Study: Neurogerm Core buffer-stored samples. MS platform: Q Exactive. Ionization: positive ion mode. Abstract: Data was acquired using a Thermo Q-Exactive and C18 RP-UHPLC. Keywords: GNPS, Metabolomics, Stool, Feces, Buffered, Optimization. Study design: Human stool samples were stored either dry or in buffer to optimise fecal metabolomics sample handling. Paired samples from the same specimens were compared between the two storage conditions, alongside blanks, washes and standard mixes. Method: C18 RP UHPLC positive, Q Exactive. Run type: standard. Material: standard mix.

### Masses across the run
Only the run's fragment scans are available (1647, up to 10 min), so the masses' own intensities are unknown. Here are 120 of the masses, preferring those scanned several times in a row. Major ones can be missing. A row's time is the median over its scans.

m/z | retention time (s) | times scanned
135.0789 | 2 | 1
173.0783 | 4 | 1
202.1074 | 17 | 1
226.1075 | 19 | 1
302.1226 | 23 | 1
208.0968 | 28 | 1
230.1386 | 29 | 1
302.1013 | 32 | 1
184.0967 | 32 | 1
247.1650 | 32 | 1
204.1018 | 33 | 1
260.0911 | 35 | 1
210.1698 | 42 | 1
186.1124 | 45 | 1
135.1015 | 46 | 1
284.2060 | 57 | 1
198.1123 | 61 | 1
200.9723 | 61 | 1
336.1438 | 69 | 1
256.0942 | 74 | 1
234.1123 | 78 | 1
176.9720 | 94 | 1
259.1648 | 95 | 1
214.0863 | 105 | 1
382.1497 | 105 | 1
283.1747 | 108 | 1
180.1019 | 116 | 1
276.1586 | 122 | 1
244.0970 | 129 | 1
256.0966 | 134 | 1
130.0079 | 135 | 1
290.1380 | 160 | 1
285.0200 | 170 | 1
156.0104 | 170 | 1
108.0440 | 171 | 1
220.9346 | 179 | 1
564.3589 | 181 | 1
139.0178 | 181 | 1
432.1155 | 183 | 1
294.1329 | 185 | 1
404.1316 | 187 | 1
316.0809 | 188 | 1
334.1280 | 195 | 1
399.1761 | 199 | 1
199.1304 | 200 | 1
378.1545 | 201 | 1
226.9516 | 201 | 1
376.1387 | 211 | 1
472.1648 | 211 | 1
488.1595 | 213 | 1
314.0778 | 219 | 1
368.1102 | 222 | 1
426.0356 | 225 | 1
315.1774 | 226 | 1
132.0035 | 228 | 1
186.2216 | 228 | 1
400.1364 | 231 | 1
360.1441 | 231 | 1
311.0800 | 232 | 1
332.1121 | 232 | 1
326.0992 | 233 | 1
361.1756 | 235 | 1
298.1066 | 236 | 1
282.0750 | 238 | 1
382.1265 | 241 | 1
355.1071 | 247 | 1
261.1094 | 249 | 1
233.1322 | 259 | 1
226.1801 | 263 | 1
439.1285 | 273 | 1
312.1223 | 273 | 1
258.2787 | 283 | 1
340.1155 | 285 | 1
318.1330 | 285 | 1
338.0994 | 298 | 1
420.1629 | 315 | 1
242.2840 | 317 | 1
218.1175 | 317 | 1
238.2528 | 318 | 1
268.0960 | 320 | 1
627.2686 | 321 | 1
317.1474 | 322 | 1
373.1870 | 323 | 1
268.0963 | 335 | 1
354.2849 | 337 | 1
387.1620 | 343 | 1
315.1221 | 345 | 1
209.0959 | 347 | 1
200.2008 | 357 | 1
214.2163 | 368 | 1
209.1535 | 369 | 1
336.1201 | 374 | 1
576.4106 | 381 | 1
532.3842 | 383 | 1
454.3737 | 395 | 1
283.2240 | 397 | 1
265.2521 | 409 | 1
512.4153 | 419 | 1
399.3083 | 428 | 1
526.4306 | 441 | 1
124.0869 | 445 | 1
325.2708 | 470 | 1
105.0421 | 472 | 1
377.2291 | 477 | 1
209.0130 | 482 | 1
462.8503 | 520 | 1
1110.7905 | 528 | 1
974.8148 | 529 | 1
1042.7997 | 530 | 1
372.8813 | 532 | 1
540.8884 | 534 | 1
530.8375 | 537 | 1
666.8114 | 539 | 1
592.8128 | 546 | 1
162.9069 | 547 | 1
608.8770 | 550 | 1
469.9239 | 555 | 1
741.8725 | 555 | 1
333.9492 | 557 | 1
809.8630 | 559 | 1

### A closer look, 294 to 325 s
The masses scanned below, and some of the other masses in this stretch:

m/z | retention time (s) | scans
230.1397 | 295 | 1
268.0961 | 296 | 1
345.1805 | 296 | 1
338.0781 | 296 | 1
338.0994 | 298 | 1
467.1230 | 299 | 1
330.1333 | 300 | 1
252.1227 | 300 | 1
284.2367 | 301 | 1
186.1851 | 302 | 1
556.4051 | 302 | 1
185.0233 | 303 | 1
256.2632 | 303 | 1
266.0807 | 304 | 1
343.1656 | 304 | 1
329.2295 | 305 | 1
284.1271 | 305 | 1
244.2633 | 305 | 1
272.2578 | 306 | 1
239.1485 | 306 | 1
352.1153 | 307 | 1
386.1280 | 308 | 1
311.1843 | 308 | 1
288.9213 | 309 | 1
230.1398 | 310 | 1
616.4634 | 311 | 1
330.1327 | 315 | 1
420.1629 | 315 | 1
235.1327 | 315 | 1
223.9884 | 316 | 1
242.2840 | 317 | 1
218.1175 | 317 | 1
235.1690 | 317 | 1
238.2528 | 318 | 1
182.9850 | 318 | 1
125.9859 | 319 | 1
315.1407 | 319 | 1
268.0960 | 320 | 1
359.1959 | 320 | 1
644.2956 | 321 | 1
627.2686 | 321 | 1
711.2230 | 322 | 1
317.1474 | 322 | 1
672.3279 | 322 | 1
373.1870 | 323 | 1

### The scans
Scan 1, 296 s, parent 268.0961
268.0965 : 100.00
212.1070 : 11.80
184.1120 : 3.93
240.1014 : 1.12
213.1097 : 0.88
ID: Ion formula C16H14NO3+; adduct and structure open. Class: Coumarins and derivatives.
Peak formulas, by exact mass:
  268.0965: C16H14NO3+ (precursor)
  240.1014: C15H14NO2+
  212.1070: C14H14NO+
  184.1120: C13H14N+

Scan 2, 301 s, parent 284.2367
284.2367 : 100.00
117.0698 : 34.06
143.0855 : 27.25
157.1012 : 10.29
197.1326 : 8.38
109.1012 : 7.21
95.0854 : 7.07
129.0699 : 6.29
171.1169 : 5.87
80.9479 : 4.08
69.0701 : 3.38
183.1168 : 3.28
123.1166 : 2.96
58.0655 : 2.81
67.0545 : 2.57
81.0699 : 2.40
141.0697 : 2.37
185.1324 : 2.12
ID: Ion formula C20H30N+; adduct and structure open.
Peak formulas, by exact mass:
  284.2367: C20H30N+ (precursor)
  197.1326: C15H17+
  185.1324: C14H17+
  183.1168: C14H15+
  171.1169: C13H15+
  157.1012: C12H13+
  143.0855: C11H11+
  141.0697: C11H9+
  129.0699: C10H9+
  123.1166: C9H15+
  117.0698: C9H9+
  109.1012: C8H13+
  95.0854: C7H11+
  81.0699: C6H9+
  69.0701: C5H9+
  67.0545: C5H7+
  58.0655: C3H8N+

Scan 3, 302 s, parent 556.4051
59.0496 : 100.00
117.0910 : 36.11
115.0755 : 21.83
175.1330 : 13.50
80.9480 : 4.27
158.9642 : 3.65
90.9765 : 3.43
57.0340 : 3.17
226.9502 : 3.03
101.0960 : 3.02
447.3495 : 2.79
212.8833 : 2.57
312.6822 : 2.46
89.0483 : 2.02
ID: Ion C27H58NO10+, likely [M+NH4]+ of C27H54O10; structure open. Class: Organooxygen compounds.
Peak formulas, by exact mass:
  175.1330: C9H19O3+
  117.0910: C6H13O2+
  115.0755: C6H11O2+
  59.0496: C3H7O+
Chance of each structure for C27H54O10 [M+NH4]+:
  CC(O)COC(C)COC(C)COC(C)COC(C)COC(C)COC(C)COC(C)COCC1CO1 (in silico): 11%
  CC(CO)OCC(C)OCC(C)OCC(C)OCC(C)OCC(C)OCC(C)OCC(C)OCC1CO1 (in silico): 3%
  other: 86%

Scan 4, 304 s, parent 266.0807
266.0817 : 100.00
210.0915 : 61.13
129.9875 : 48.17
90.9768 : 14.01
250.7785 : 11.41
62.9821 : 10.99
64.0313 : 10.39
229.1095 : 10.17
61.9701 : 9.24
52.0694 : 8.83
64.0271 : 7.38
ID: Best ion formula, uncertain: C16H12NO3+.

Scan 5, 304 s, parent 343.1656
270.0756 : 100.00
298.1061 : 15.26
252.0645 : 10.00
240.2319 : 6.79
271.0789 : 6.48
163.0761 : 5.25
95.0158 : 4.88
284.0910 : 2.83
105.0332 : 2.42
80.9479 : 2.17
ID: Best ion formula, uncertain: C19H23N2O4+.
Peak formulas, by exact mass:
  298.1061: C17H16NO4+
  270.0756: C15H12NO4+
  163.0761: C10H11O2+

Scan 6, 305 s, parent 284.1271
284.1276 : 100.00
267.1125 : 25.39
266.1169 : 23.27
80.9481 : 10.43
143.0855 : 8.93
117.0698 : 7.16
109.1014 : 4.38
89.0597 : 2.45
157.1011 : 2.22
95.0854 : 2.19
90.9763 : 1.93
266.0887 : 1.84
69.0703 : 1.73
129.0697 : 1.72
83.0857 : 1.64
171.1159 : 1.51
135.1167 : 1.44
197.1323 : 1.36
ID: Best ion formula, uncertain: C17H18NO3+. This spectrum alone may not be enough to confirm it.
Peak formulas, by exact mass:
  284.1276: C17H18NO3+ (precursor)
  266.1169: C17H16NO2+
  197.1323: C15H17+
  171.1159: C13H15+
  157.1011: C12H13+
  143.0855: C11H11+
  129.0697: C10H9+
  117.0698: C9H9+
  109.1014: C8H13+
  95.0854: C7H11+
  83.0857: C6H11+
  69.0703: C5H9+

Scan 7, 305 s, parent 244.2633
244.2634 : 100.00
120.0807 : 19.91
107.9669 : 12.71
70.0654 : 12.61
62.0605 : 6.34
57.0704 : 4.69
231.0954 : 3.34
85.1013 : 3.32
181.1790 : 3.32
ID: Best ion formula, uncertain: C15H34NO+.

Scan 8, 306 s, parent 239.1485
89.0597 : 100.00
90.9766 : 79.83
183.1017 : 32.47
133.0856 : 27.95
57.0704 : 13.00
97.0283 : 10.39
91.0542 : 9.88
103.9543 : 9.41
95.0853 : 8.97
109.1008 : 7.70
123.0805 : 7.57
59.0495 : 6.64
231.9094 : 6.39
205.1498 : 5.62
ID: [M+H]+ of C10H22O6; best candidate, uncertain: pentaethylene glycol, OCCOCCOCCOCCOCCO. Class: Organooxygen compounds.
Peak formulas, by exact mass:
  133.0856: C6H13O3+
  123.0805: C8H11O+
  109.1008: C8H13+
  97.0283: C5H5O2+
  95.0853: C7H11+
  91.0542: C7H7+
  89.0597: C4H9O2+
  59.0495: C3H7O+
  57.0704: C4H9+
Chance of each structure for C10H22O6 [M+H]+:
  pentaethylene glycol, OCCOCCOCCOCCOCCO: 57%
  other: 43%

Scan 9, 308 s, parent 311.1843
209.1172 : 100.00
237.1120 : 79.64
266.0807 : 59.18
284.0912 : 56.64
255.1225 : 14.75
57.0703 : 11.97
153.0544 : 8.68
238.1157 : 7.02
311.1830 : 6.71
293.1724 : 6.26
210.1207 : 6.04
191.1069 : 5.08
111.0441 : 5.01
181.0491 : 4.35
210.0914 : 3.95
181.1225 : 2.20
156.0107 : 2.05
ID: Ion C17H27O5+, likely [M+H]+ of C17H26O5; structure open. A better scan would help confirm this.
Peak formulas, by exact mass:
  311.1830: C17H27O5+ (precursor)
  255.1225: C13H19O5+
  237.1120: C13H17O4+
  209.1172: C12H17O3+
  191.1069: C12H15O2+
  181.0491: C9H9O4+
  153.0544: C8H9O3+
  111.0441: C6H7O2+
  57.0703: C4H9+

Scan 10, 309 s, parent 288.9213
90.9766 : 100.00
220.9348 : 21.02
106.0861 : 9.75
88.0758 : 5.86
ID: Reads as inorganic or metal-containing ion.

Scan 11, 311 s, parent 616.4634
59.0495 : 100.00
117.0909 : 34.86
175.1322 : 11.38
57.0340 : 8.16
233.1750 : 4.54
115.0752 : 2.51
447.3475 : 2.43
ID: [M+NH4]+ of C30H62O11, probably PPG (10), CC(O)COC(C)COC(C)COC(C)COC(C)COC(C)COC(C)COC(C)COC(C)COC(C)CO. Class: Organooxygen compounds.
Peak formulas, by exact mass:
  233.1750: C12H25O4+
  175.1322: C9H19O3+
  117.0909: C6H13O2+
  59.0495: C3H7O+
  57.0340: C3H5O+
Chance of each structure for C30H62O11 [M+NH4]+:
  PPG (10), CC(O)COC(C)COC(C)COC(C)COC(C)COC(C)COC(C)COC(C)COC(C)COC(C)CO: 81%
  CC(O)COC(C)COC(C)COC(C)COC(C)COCC(C)OCC(C)OCC(C)OCC(C)OCC(C)O: 6%
  other: 13%

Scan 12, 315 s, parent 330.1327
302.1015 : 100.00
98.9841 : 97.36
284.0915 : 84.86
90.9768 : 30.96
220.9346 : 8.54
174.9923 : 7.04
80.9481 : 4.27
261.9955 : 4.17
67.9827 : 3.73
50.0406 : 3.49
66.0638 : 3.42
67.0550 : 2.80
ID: Ion C18H20NO5+, likely [M+H]+ of C18H19NO5; structure open. A better scan would help confirm this.
Peak formulas, by exact mass:
  302.1015: C16H16NO5+
  284.0915: C16H14NO4+

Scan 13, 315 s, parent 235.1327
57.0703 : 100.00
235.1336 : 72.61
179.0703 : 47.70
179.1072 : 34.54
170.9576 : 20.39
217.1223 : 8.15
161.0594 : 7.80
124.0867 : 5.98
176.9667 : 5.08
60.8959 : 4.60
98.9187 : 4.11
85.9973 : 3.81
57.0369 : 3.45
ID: Ion formula C14H19O3+; adduct and structure open.
Peak formulas, by exact mass:
  235.1336: C14H19O3+ (precursor)
  217.1223: C14H17O2+
  179.1072: C11H15O2+
  179.0703: C10H11O3+
  161.0594: C10H9O2+
  57.0703: C4H9+

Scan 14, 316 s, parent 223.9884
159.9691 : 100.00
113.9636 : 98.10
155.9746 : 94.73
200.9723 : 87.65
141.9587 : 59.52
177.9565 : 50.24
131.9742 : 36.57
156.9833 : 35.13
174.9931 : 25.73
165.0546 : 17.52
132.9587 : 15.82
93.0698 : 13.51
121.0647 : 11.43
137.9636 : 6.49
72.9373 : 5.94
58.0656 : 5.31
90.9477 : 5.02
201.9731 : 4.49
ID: Reads as inorganic or metal-containing ion.

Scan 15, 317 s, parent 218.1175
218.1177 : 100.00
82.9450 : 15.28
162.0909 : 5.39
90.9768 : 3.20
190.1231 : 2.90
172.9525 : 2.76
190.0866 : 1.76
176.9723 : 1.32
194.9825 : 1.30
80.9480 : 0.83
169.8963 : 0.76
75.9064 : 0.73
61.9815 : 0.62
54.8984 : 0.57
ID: Best ion formula, uncertain: C13H16NO2+. This spectrum alone may not be enough to confirm it.

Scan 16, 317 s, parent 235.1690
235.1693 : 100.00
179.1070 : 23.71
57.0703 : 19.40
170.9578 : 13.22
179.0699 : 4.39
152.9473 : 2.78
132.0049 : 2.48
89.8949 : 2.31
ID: [M+H]+ of C15H22O2; best candidate, uncertain: 3,5-Ditert-butyl-4-hydroxybenzaldehyde, CC(C)(C)c1cc(C=O)cc(C(C)(C)C)c1O. A better scan would help confirm this.
Peak formulas, by exact mass:
  235.1693: C15H23O2+ (precursor)
  179.1070: C11H15O2+
  57.0703: C4H9+
Chance of each structure for C15H22O2 [M+H]+:
  3,5-Ditert-butyl-4-hydroxybenzaldehyde, CC(C)(C)c1cc(C=O)cc(C(C)(C)C)c1O: 61%
  3,5-Di-tert-butylsalicylaldehyde, CC(C)(C)c1cc(C=O)c(O)c(C(C)(C)C)c1: 13%
  other: 26%

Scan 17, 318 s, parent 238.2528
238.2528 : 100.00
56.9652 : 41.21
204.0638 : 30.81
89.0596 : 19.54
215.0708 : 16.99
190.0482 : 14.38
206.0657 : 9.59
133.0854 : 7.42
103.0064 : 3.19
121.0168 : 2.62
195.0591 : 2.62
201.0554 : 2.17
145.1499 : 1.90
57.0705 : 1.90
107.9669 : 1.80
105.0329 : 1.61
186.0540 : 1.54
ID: Best ion formula, uncertain: C16H32N+. A better scan would help confirm this. Some main peaks are unassigned, so the spectrum may be mixed.

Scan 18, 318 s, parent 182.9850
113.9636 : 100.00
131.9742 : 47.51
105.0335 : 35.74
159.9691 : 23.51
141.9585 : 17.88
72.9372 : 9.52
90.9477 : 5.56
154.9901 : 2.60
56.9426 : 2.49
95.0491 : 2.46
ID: Reads as inorganic or metal-containing ion.

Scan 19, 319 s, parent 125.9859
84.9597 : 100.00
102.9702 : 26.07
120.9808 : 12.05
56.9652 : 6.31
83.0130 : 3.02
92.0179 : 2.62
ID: Likely calcium adduct ion: CaC3H4NO2+.

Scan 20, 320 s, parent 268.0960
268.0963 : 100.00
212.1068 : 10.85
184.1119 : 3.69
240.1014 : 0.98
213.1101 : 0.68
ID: Ion formula C16H14NO3+; adduct and structure open. Class: Coumarins and derivatives.
Peak formulas, by exact mass:
  268.0963: C16H14NO3+ (precursor)
  240.1014: C15H14NO2+
  212.1068: C14H14NO+
  184.1119: C13H14N+

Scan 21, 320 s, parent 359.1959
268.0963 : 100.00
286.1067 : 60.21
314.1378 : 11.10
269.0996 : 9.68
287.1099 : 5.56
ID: Best ion formula, uncertain: C20H27N2O4+. Some main peaks are unassigned, so the spectrum may be mixed.

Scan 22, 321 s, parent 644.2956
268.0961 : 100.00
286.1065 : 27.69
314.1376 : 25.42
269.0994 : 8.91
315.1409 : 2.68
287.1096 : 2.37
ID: Ion formula C36H42N3O8+; adduct and structure open. This ion alone may not settle the call.
Peak formulas, by exact mass:
  314.1376: C18H20NO4+
  286.1065: C16H16NO4+
  268.0961: C16H14NO3+

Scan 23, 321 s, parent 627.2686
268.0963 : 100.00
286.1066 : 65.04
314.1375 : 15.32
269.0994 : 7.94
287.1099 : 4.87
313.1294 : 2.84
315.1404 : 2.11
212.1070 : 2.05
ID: Ion formula C36H39N2O8+; adduct and structure open. Class: Coumarins and derivatives.
Peak formulas, by exact mass:
  314.1375: C18H20NO4+
  286.1066: C16H16NO4+
  268.0963: C16H14NO3+

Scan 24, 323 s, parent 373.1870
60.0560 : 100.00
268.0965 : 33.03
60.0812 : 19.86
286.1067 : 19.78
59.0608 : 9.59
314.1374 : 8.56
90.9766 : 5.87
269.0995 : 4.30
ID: Formula candidates: C19H25N4O4+, score 0.57. Top candidate: [M+H]+ of C19H24N4O4. If C19H25N4O4+: peaks explained: 286.1067 C16H16NO4+, 268.0965 C16H14NO3+, 60.0812 C3H10N+, 59.0608 C2H7N2+.

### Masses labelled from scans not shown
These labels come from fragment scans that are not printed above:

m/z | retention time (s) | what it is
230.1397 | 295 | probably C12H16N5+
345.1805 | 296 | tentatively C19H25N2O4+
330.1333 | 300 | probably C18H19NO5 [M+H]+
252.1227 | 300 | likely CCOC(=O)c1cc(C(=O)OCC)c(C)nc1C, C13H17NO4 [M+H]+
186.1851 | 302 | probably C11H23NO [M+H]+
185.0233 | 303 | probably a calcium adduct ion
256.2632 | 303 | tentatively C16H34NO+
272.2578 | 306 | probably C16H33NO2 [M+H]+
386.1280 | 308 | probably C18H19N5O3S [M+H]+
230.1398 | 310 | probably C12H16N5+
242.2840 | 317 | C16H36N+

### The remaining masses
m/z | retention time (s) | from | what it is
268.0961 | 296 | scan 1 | C16H14NO3+
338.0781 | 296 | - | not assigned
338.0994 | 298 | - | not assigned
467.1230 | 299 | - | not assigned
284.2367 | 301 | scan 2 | C20H30N+
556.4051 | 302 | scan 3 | probably C27H54O10 [M+NH4]+
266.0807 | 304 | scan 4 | tentatively C16H12NO3+
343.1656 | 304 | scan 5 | tentatively C19H23N2O4+
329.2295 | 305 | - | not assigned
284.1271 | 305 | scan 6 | tentatively C17H18NO3+
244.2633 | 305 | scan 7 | tentatively C15H34NO+
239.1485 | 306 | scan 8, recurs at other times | tentatively pentaethylene glycol, C10H22O6 [M+H]+, usually a lab contaminant (perhaps background, or a peak's tail)
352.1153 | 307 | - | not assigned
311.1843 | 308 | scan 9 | probably C17H26O5 [M+H]+
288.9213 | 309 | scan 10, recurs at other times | probably an inorganic or metal-containing ion (perhaps background, or a peak's tail)
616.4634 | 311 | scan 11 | likely PPG (10), C30H62O11 [M+NH4]+, usually a lab contaminant
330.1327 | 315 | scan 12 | probably C18H19NO5 [M+H]+
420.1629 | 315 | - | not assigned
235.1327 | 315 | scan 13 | C14H19O3+
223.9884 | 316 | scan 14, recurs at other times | probably an inorganic or metal-containing ion (perhaps background, or a peak's tail)
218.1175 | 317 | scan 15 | tentatively C13H16NO2+
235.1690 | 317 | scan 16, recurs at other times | tentatively 3,5-Ditert-butyl-4-hydroxybenzaldehyde, C15H22O2 [M+H]+, usually a lab contaminant (perhaps background, or a peak's tail)
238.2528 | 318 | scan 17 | tentatively C16H32N+ (the spectrum may be mixed)
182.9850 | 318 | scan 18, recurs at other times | probably an inorganic or metal-containing ion (perhaps background, or a peak's tail)
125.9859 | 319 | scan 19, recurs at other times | probably a calcium adduct ion (perhaps background, or a peak's tail)
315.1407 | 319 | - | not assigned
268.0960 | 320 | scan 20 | C16H14NO3+
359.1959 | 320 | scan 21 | tentatively C20H27N2O4+ (the spectrum may be mixed)
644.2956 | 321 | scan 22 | probably C36H42N3O8+
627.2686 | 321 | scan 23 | C36H39N2O8+
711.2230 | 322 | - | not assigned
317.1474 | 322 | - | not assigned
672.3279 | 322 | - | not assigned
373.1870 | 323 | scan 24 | not assigned